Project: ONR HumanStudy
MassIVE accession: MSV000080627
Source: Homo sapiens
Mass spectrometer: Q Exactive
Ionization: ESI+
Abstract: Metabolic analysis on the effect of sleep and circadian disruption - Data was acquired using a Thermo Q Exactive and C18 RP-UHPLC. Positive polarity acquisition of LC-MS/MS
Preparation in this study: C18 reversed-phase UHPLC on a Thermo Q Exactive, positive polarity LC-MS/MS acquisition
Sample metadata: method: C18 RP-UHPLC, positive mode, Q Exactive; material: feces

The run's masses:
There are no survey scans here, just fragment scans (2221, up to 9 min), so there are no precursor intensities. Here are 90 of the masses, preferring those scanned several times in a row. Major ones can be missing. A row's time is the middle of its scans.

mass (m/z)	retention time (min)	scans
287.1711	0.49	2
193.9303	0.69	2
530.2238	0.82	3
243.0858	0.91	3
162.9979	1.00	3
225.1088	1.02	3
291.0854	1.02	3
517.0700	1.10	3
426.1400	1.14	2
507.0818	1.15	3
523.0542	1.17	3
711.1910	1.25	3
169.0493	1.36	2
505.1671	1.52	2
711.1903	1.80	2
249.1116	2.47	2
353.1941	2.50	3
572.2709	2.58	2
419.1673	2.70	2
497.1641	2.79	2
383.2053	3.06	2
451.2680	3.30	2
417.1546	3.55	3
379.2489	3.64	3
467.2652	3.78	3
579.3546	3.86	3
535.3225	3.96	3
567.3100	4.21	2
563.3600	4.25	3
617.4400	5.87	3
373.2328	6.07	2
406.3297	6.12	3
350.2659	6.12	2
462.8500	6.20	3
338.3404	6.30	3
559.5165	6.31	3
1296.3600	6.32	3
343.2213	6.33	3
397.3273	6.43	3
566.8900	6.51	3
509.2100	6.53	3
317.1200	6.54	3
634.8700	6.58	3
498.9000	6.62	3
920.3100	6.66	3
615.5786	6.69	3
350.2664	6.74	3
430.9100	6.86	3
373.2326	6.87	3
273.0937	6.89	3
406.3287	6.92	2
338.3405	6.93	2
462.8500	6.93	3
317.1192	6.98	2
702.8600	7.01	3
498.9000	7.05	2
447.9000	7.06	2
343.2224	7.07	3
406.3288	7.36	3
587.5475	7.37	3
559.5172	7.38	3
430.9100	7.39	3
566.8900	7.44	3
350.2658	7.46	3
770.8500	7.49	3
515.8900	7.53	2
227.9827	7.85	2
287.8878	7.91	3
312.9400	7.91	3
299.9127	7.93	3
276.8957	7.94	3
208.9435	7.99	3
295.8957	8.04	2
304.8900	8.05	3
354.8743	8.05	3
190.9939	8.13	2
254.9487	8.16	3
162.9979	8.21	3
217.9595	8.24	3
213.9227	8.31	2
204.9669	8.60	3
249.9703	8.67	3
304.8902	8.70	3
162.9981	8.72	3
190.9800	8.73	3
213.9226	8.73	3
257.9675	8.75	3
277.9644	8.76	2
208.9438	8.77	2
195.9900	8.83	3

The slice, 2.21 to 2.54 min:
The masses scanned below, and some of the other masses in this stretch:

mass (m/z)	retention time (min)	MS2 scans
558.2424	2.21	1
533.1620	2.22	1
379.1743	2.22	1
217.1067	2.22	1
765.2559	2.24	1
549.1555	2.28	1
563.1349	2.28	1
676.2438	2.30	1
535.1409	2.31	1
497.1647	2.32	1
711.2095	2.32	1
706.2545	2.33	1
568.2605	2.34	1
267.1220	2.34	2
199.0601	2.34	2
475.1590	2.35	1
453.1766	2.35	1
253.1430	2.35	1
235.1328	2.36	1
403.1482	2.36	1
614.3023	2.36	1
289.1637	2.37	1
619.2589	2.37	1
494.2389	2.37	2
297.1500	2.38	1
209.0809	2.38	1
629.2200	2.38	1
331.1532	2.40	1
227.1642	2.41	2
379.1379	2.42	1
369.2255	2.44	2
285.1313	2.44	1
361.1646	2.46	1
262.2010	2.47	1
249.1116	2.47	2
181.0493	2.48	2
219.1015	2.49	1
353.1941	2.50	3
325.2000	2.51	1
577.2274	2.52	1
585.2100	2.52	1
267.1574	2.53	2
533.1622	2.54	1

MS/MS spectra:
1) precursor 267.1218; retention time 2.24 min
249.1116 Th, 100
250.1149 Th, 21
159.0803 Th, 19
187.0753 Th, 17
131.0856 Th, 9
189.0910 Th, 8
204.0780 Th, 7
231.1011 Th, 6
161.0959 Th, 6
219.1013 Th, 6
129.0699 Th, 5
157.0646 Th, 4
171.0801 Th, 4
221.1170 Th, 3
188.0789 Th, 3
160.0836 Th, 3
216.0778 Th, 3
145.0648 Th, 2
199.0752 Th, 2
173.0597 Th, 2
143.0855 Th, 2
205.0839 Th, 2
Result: C14H19O5+; most likely C14H18O5 as [M+H]+. No structure assigned.
Fragment ions: 249.1116 = C14H17O4+ loss of H2O; 231.1011 = C14H15O3+ loss of 2 H2O; 219.1013 = C13H15O3+ loss of CH4O2; 189.0910 = C12H13O2+ loss of C2H6O3; 187.0753 = C12H11O2+; 161.0959 = C11H13O+; 159.0803 = C11H11O+; 131.0856 = C10H11+; 129.0699 = C10H9+

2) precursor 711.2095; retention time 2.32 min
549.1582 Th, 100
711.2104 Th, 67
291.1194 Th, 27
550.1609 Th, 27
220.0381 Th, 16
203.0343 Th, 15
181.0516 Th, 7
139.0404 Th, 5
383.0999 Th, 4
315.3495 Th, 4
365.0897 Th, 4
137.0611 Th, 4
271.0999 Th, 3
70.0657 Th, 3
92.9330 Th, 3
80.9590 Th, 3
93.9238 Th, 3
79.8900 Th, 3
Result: C30H40NaO18+; most likely C30H40O18 as [M+Na]+. No structure assigned. Class: Tannins.
Chance of each structure for C30H40O18 [M+Na]+: COc1cc(C(=O)OCC2OC(Oc3c(OC)cc(CO)cc3OC)C(O)C(O)C2O)cc(OC)c1OC1OC(CO)C(O)C(O)C1O (in silico) 0.19; COc1cc(OC2OC(COC(=O)c3cc(OC)c(OC4OC(CO)C(O)C(O)C4O)c(OC)c3)C(O)C(O)C2O)cc(OC)c1OC (in silico) 0.03; not listed 0.78
Fragment ions: 711.2104 = C30H40NaO18+ (precursor); 549.1582 = C24H30NaO13+; 203.0343 = C11H7O4+; 139.0404 = C7H7O3+

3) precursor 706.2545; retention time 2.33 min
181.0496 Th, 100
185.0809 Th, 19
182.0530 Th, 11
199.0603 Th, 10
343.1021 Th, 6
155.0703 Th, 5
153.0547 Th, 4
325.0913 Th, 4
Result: Comes out with scan 2, and the two masses fit one molecule, C30H40O18, as [M+Na]+ there and [M+NH4]+ here. So this ion is probably C30H44NO18+.
Fragment ions: 343.1021 = C15H19O9+; 325.0913 = C15H17O8+; 199.0603 = C9H11O5+; 185.0809 = C9H13O4+; 181.0496 = C9H9O4+; 155.0703 = C8H11O3+; 153.0547 = C8H9O3+

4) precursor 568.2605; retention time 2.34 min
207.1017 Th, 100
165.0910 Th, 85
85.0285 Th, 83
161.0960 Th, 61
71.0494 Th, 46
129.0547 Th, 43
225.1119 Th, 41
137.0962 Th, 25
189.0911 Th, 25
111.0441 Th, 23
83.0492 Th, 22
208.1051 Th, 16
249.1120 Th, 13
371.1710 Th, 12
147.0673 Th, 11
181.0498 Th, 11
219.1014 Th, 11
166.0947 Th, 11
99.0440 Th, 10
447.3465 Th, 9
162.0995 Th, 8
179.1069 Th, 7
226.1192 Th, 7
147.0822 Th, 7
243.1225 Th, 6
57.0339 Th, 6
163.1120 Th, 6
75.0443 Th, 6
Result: C24H42NO14+; most likely C24H38O14 as [M+NH4]+. No structure assigned.
Fragment ions: 371.1710 = C18H27O8+; 249.1120 = C14H17O4+; 243.1225 = C12H19O5+; 225.1119 = C12H17O4+; 219.1014 = C13H15O3+; 207.1017 = C12H15O3+; 189.0911 = C12H13O2+; 181.0498 = C9H9O4+; 179.1069 = C11H15O2+; 165.0910 = C10H13O2+; 163.1120 = C11H15O+; 161.0960 = C11H13O+; 137.0962 = C9H13O+; 129.0547 = C6H9O3+; 111.0441 = C6H7O2+; 99.0440 = C5H7O2+; 85.0285 = C4H5O2+; 83.0492 = C5H7O+; 75.0443 = C3H7O2+; 71.0494 = C4H7O+; 57.0339 = C3H5O+

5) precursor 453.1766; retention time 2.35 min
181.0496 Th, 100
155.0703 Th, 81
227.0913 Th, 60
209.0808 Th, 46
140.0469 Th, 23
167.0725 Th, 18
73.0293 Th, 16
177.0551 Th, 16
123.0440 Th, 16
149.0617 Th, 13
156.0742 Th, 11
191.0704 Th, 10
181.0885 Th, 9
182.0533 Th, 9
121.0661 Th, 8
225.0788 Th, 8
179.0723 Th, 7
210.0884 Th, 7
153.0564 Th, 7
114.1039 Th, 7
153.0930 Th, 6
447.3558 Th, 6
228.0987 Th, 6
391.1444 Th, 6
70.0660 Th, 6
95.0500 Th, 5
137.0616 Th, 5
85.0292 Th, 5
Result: Composition C22H29O10+; not identified further. Class: Organooxygen compounds.
Fragment ions: 227.0913 = C11H15O5+; 209.0808 = C11H13O4+; 191.0704 = C11H11O3+; 181.0496 = C9H9O4+; 177.0551 = C10H9O3+; 155.0703 = C8H11O3+; 123.0440 = C7H7O2+; 121.0661 = C8H9O+; 95.0500 = C6H7O+; 85.0292 = C4H5O2+; 73.0293 = C3H5O2+

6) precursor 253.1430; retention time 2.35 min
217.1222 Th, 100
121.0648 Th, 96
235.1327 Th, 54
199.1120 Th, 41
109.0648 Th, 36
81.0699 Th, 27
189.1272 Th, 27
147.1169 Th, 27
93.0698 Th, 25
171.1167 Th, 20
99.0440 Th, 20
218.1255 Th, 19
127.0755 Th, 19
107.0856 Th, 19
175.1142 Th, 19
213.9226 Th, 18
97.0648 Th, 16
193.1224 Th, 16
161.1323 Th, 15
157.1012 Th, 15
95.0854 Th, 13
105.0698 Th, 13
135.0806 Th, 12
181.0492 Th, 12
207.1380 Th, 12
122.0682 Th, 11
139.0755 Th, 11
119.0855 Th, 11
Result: Composition C14H21O4+; not identified further.
Fragment ions: 235.1327 = C14H19O3+ loss of H2O; 217.1222 = C14H17O2+ loss of 2 H2O; 207.1380 = C13H19O2+ loss of CH2O2; 199.1120 = C14H15O+ loss of 3 H2O; 193.1224 = C12H17O2+ loss of C2H4O2; 189.1272 = C13H17O+ loss of CH2O2 + H2O; 181.0492 = C9H9O4+ loss of C5H12; 171.1167 = C13H15+; 161.1323 = C12H17+ loss of C2H4O4; 157.1012 = C12H13+; 147.1169 = C11H15+; 139.0755 = C8H11O2+; 135.0806 = C9H11O+; 127.0755 = C7H11O2+; 121.0648 = C8H9O+; 119.0855 = C9H11+; 109.0648 = C7H9O+; 107.0856 = C8H11+; 105.0698 = C8H9+; 99.0440 = C5H7O2+; 97.0648 = C6H9O+; 95.0854 = C7H11+; 93.0698 = C7H9+; 81.0699 = C6H9+

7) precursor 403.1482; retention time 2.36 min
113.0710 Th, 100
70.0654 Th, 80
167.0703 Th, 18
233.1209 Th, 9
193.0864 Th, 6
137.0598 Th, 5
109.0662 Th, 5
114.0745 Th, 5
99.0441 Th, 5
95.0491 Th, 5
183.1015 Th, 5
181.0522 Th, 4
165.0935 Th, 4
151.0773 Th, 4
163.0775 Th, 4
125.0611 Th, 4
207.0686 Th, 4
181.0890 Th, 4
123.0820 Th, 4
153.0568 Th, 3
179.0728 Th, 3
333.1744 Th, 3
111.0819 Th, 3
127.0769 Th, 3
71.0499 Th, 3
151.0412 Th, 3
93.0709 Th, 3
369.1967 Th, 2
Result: By mass alone: 113.0710 C5H9N2O+, 70.0654 C4H8N+. Possible markers: 70.0654 (proline immonium).

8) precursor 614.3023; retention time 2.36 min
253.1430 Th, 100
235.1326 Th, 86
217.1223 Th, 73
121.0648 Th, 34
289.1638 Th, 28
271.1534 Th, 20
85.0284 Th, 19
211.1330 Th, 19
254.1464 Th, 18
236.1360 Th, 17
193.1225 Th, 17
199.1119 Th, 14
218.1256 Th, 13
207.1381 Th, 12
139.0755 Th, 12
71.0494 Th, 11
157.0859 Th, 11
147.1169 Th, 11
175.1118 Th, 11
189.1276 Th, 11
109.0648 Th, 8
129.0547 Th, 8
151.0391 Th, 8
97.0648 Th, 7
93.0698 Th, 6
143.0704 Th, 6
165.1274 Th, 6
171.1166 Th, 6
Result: C26H48NO15+; most likely C26H44O15 as [M+NH4]+. No structure assigned. Class: Fatty Acyls.
Fragment ions: 289.1638 = C14H25O6+; 271.1534 = C14H23O5+; 253.1430 = C14H21O4+; 235.1326 = C14H19O3+; 217.1223 = C14H17O2+; 211.1330 = C12H19O3+; 207.1381 = C13H19O2+; 199.1119 = C14H15O+; 193.1225 = C12H17O2+; 189.1276 = C13H17O+; 175.1118 = C12H15O+; 171.1166 = C13H15+; 165.1274 = C11H17O+; 157.0859 = C8H13O3+; 151.0391 = C8H7O3+; 147.1169 = C11H15+; 143.0704 = C7H11O3+; 139.0755 = C8H11O2+; 129.0547 = C6H9O3+; 121.0648 = C8H9O+; 109.0648 = C7H9O+; 97.0648 = C6H9O+; 93.0698 = C7H9+; 85.0284 = C4H5O2+; 71.0494 = C4H7O+

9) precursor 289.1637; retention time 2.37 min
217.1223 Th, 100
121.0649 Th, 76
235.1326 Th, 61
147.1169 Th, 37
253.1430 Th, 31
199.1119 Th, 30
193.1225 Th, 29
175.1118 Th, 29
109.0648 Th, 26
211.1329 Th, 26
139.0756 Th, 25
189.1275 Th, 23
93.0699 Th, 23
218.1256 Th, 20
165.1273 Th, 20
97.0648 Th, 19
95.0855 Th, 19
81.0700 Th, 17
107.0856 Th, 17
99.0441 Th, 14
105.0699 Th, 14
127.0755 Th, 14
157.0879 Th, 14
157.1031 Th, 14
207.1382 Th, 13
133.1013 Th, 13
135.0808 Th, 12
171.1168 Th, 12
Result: C14H25O6+; most likely C14H24O6 as [M+H]+. No structure assigned.
Chance of each structure for C14H24O6 [M+H]+: 3,10-dihydroxy-4,9-dimethyldodec-6-enedioic acid, CC(CC=CCC(C)C(O)CC(=O)O)C(O)CC(=O)O 0.30; not listed 0.70
Fragment ions: 253.1430 = C14H21O4+ loss of 2 H2O; 235.1326 = C14H19O3+ loss of 3 H2O; 217.1223 = C14H17O2+; 211.1329 = C12H19O3+ loss of C2H6O3; 207.1382 = C13H19O2+; 199.1119 = C14H15O+; 193.1225 = C12H17O2+; 189.1275 = C13H17O+; 175.1118 = C12H15O+; 171.1168 = C13H15+; 165.1273 = C11H17O+; 147.1169 = C11H15+; 139.0756 = C8H11O2+; 135.0808 = C9H11O+; 133.1013 = C10H13+; 127.0755 = C7H11O2+; 121.0649 = C8H9O+; 109.0648 = C7H9O+; 107.0856 = C8H11+; 105.0699 = C8H9+; 99.0441 = C5H7O2+; 97.0648 = C6H9O+; 95.0855 = C7H11+; 93.0699 = C7H9+; 81.0700 = C6H9+

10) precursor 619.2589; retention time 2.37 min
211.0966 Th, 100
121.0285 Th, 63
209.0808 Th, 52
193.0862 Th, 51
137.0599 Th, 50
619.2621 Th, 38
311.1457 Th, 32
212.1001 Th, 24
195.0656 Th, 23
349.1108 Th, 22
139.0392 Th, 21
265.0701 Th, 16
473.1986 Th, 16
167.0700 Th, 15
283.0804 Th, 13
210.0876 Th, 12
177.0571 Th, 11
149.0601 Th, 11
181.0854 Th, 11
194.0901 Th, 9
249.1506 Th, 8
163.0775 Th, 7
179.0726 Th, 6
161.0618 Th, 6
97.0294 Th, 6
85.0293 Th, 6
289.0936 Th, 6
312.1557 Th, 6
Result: Elutes with scan 8, and the two masses fit one molecule, C26H44O15, as [M+NH4]+ there and [M+Na]+ here. So this ion is probably C26H44NaO15+.
Fragment ions: 619.2621 = C26H44NaO15+ (precursor); 473.1986 = C20H34NaO11+; 289.0936 = C12H17O8+; 249.1506 = C15H21O3+; 211.0966 = C11H15O4+; 209.0808 = C11H13O4+; 195.0656 = C10H11O4+; 193.0862 = C11H13O3+; 181.0854 = C10H13O3+; 167.0700 = C9H11O3+; 149.0601 = C9H9O2+; 139.0392 = C7H7O3+; 137.0599 = C8H9O2+; 121.0285 = C7H5O2+; 97.0294 = C5H5O2+; 85.0293 = C4H5O2+

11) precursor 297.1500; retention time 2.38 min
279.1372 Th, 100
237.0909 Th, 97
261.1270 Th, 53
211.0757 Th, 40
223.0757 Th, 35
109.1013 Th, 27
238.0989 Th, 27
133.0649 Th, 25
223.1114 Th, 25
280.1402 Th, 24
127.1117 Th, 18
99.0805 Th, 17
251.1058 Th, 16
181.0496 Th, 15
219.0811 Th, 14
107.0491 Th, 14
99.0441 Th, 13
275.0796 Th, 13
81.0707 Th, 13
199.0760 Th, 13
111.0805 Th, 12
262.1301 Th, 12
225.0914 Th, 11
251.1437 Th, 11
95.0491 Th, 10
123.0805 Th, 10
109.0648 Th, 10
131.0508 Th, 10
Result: C19H21O3+; most likely C19H20O3 as [M+H]+. No structure assigned.
Fragment ions: 279.1372 = C19H19O2+ loss of H2O; 261.1270 = C19H17O+ loss of 2 H2O; 251.1437 = C18H19O+ loss of CH2O2; 251.1058 = C17H15O2+ loss of C2H6O; 237.0909 = C16H13O2+ loss of C3H8O; 225.0914 = C15H13O2+ loss of C4H8O; 223.1114 = C16H15O+ loss of C3H6O2; 223.0757 = C15H11O2+ loss of C4H10O; 219.0811 = C16H11O+; 211.0757 = C14H11O2+ loss of C5H10O; 199.0760 = C13H11O2+ loss of C6H10O; 133.0649 = C9H9O+; 127.1117 = C8H15O+; 123.0805 = C8H11O+; 111.0805 = C7H11O+; 109.1013 = C8H13+; 109.0648 = C7H9O+; 107.0491 = C7H7O+; 99.0805 = C6H11O+; 99.0441 = C5H7O2+; 95.0491 = C6H7O+; 81.0707 = C6H9+

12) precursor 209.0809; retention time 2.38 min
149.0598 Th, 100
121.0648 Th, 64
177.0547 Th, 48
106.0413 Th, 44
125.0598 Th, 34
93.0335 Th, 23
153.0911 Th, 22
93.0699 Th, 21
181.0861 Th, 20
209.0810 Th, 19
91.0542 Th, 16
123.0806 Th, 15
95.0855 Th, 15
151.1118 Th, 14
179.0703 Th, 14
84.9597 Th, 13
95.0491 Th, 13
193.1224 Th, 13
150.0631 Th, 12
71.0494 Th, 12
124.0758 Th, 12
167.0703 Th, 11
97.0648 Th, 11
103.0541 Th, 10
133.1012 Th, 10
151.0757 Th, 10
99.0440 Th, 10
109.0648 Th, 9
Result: Composition C11H13O4+; not identified further.
Fragment ions: 209.0810 = C11H13O4+ (precursor); 181.0861 = C10H13O3+ loss of CO; 179.0703 = C10H11O3+ loss of CH2O; 177.0547 = C10H9O3+ loss of CH4O; 167.0703 = C9H11O3+ loss of C2H2O; 153.0911 = C9H13O2+ loss of C2O2; 151.0757 = C9H11O2+ loss of C2H2O2; 149.0598 = C9H9O2+ loss of C2H4O2; 125.0598 = C7H9O2+ loss of C4H4O2; 123.0806 = C8H11O+ loss of C3H2O3; 121.0648 = C8H9O+ loss of C3H4O3; 109.0648 = C7H9O+; 103.0541 = C8H7+; 99.0440 = C5H7O2+; 97.0648 = C6H9O+; 95.0855 = C7H11+; 95.0491 = C6H7O+; 93.0699 = C7H9+; 93.0335 = C6H5O+; 91.0542 = C7H7+; 71.0494 = C4H7O+

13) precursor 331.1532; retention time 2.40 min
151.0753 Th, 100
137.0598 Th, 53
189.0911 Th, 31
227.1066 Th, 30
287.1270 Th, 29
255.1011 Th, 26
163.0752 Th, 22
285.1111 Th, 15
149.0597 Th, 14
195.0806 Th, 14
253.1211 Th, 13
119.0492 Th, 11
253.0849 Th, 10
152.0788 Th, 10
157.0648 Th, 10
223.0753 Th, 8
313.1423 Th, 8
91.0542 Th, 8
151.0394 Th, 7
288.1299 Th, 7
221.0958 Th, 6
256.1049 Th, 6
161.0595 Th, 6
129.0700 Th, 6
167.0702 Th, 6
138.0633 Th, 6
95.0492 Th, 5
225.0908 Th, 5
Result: Composition C19H23O5+; not identified further.
Fragment ions: 313.1423 = C19H21O4+ loss of H2O; 287.1270 = C17H19O4+ loss of C2H4O; 285.1111 = C17H17O4+ loss of C2H6O; 255.1011 = C16H15O3+ loss of C3H8O2; 253.1211 = C17H17O2+ loss of C2H6O3; 253.0849 = C16H13O3+; 227.1066 = C15H15O2+; 225.0908 = C15H13O2+; 221.0958 = C16H13O+; 195.0806 = C14H11O+; 189.0911 = C12H13O2+; 167.0702 = C9H11O3+; 163.0752 = C10H11O2+; 161.0595 = C10H9O2+; 157.0648 = C11H9O+; 151.0753 = C9H11O2+; 151.0394 = C8H7O3+; 149.0597 = C9H9O2+; 137.0598 = C8H9O2+; 129.0700 = C10H9+; 119.0492 = C8H7O+; 95.0492 = C6H7O+; 91.0542 = C7H7+

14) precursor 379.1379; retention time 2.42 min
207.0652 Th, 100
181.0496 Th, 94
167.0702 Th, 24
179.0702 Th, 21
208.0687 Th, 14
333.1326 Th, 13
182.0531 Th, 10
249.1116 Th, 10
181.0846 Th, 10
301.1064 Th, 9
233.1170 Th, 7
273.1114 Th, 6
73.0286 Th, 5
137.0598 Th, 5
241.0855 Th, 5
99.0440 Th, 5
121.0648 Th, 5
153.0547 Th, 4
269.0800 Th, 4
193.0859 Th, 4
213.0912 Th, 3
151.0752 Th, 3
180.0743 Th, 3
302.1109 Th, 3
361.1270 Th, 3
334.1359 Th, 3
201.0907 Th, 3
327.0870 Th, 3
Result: C19H23O8+; most likely C19H22O8 as [M+H]+. No structure assigned.
Chance of each structure for C19H22O8 [M+H]+: COc1cc(C(=O)C(CO)c2cc(OC)c(O)c(OC)c2)cc(OC)c1O 0.18; COc1cc(C(=O)C(CO)Oc2c(OC)cccc2OC)cc(OC)c1O 0.07; not listed 0.75
Fragment ions: 333.1326 = C18H21O6+ loss of CH2O2; 301.1064 = C17H17O5+ loss of C2H6O3; 273.1114 = C16H17O4+; 249.1116 = C14H17O4+; 241.0855 = C15H13O3+; 233.1170 = C14H17O3+; 207.0652 = C11H11O4+; 181.0846 = C10H13O3+; 181.0496 = C9H9O4+; 179.0702 = C10H11O3+; 167.0702 = C9H11O3+; 153.0547 = C8H9O3+; 137.0598 = C8H9O2+; 121.0648 = C8H9O+; 99.0440 = C5H7O2+; 73.0286 = C3H5O2+

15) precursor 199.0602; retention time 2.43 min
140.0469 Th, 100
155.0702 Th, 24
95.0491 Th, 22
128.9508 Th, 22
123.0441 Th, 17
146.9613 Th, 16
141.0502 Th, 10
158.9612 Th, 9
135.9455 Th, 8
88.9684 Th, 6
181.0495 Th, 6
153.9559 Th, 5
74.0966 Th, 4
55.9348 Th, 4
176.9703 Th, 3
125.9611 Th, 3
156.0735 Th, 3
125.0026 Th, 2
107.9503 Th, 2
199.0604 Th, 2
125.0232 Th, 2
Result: [M+H]+ of C9H10O5; a weak lead is Syringic acid, COc1cc(C(=O)O)cc(OC)c1O or something close to it.
Chance of each structure for C9H10O5 [M+H]+: Syringic acid, COc1cc(C(=O)O)cc(OC)c1O 0.42; 3-Hydroxy-4,5-dimethoxybenzoic acid, COc1cc(C(=O)O)cc(O)c1OC 0.18; not listed 0.40
Fragment ions: 199.0604 = C9H11O5+ (precursor); 181.0495 = C9H9O4+ loss of H2O; 155.0702 = C8H11O3+ loss of CO2; 123.0441 = C7H7O2+ loss of C2H4O3; 95.0491 = C6H7O+

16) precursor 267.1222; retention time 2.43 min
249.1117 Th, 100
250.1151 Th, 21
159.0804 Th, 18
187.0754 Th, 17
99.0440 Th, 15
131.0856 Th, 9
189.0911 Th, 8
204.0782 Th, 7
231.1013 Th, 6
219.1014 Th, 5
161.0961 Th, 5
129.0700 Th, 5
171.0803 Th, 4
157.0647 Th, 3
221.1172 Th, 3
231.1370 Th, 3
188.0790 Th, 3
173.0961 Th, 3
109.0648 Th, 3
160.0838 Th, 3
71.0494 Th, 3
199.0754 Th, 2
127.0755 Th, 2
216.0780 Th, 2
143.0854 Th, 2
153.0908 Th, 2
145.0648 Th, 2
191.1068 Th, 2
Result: Composition C14H19O5+; not identified further.
Fragment ions: 249.1117 = C14H17O4+ loss of H2O; 231.1013 = C14H15O3+ loss of 2 H2O; 219.1014 = C13H15O3+ loss of CH4O2; 189.0911 = C12H13O2+ loss of C2H6O3; 187.0754 = C12H11O2+; 161.0961 = C11H13O+; 159.0804 = C11H11O+; 131.0856 = C10H11+; 129.0700 = C10H9+; 99.0440 = C5H7O2+

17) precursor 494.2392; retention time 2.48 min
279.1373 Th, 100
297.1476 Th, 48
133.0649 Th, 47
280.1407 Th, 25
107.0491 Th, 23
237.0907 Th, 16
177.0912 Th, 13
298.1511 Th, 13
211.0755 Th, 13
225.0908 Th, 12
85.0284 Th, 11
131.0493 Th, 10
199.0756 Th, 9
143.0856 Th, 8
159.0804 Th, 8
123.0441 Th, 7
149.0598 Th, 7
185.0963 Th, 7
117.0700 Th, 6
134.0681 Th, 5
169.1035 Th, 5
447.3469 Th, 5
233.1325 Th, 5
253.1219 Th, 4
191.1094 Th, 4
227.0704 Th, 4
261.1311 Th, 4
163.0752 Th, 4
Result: C25H36NO9+; most likely C25H32O9 as [M+NH4]+. No structure assigned.
Fragment ions: 297.1476 = C19H21O3+; 253.1219 = C17H17O2+; 237.0907 = C16H13O2+; 233.1325 = C18H17+; 227.0704 = C14H11O3+; 225.0908 = C15H13O2+; 211.0755 = C14H11O2+; 199.0756 = C13H11O2+; 185.0963 = C13H13O+; 177.0912 = C11H13O2+; 159.0804 = C11H11O+; 149.0598 = C9H9O2+; 143.0856 = C11H11+; 133.0649 = C9H9O+; 131.0493 = C9H7O+; 123.0441 = C7H7O2+; 117.0700 = C9H9+; 107.0491 = C7H7O+; 85.0284 = C4H5O2+

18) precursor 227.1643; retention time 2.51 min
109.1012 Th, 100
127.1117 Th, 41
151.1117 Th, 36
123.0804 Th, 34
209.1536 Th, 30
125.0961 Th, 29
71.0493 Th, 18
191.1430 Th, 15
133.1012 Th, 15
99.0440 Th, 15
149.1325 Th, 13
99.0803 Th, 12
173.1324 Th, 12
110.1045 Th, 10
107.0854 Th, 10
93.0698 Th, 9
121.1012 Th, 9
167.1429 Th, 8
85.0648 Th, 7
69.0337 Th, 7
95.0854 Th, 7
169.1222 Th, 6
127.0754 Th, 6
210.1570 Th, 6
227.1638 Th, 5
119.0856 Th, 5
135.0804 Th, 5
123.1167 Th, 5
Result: Composition C13H23O3+; not identified further.
Fragment ions: 227.1638 = C13H23O3+ (precursor); 209.1536 = C13H21O2+ loss of H2O; 191.1430 = C13H19O+ loss of 2 H2O; 173.1324 = C13H17+ loss of 3 H2O; 169.1222 = C10H17O2+ loss of C3H6O; 167.1429 = C11H19O+ loss of C2H4O2; 151.1117 = C10H15O+ loss of C3H8O2; 149.1325 = C11H17+ loss of C2H6O3; 133.1012 = C10H13+; 127.1117 = C8H15O+; 127.0754 = C7H11O2+; 125.0961 = C8H13O+; 123.1167 = C9H15+; 123.0804 = C8H11O+; 121.1012 = C9H13+; 119.0856 = C9H11+; 109.1012 = C8H13+; 107.0854 = C8H11+; 99.0803 = C6H11O+; 99.0440 = C5H7O2+; 95.0854 = C7H11+; 93.0698 = C7H9+; 85.0648 = C5H9O+; 71.0493 = C4H7O+; 69.0337 = C4H5O+

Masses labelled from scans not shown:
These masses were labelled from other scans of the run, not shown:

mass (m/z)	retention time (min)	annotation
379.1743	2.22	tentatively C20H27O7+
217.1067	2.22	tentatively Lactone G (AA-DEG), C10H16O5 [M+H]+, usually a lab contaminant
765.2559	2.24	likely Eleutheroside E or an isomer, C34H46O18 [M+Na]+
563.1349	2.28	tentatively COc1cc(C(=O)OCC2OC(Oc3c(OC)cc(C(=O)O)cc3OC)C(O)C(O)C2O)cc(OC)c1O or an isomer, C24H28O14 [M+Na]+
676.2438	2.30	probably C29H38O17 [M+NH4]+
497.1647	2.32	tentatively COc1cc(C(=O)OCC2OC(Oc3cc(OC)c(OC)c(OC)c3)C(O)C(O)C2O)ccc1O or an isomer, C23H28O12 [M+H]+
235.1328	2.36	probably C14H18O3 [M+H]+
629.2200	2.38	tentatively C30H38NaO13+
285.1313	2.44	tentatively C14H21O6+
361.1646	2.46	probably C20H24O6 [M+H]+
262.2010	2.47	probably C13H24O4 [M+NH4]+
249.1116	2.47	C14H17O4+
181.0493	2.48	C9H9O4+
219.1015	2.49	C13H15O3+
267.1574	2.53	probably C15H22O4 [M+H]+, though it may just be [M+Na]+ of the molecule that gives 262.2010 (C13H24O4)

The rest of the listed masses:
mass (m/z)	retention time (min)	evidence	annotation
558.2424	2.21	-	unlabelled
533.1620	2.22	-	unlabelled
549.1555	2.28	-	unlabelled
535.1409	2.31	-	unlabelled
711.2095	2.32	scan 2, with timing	probably [M+Na]+ of the molecule that gives 706.2545 (C30H40O18)
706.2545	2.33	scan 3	probably C30H40O18 [M+NH4]+
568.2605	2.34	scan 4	probably C24H38O14 [M+NH4]+
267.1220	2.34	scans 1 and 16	probably C14H18O5 [M+H]+
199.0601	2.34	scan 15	tentatively Syringic acid or an isomer, C9H10O5 [M+H]+
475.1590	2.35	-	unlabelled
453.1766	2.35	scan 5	C22H29O10+
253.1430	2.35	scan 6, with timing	probably [M+H-2H2O]+ of the molecule that gives 289.1637 (C14H24O6)
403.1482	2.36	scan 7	unlabelled
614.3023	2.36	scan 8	probably C26H44O15 [M+NH4]+
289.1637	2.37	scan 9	probably C14H24O6 [M+H]+
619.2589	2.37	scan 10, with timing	probably [M+Na]+ of the molecule that gives 614.3023 (C26H44O15)
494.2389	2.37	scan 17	probably C25H32O9 [M+NH4]+
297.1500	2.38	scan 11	probably C19H20O3 [M+H]+
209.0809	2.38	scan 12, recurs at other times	C11H13O4+ (perhaps background, or a peak's tail)
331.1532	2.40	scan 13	C19H23O5+
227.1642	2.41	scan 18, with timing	probably [M+H-H2O]+ of the molecule that gives 262.2010 (C13H24O4)
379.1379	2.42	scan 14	probably C19H22O8 [M+H]+
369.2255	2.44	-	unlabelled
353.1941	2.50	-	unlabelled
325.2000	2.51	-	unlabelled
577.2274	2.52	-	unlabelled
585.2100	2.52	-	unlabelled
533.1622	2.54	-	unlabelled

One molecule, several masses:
- At 2.33 min, 2 masses probably come from one molecule, C30H40O18: 706.2545 [M+NH4]+ and 711.2095 [M+Na]+.
- At 2.36 min, 2 masses probably come from one molecule, C26H44O15: 614.3023 [M+NH4]+ and 619.2589 [M+Na]+.
- At 2.37 min, 2 masses probably come from one molecule, C14H24O6: 289.1637 [M+H]+ and 253.1430 [M+H-2H2O]+.
- At 2.47 min, 2 masses probably come from one molecule, C13H24O4: 262.2010 [M+NH4]+ and 227.1642 [M+H-H2O]+.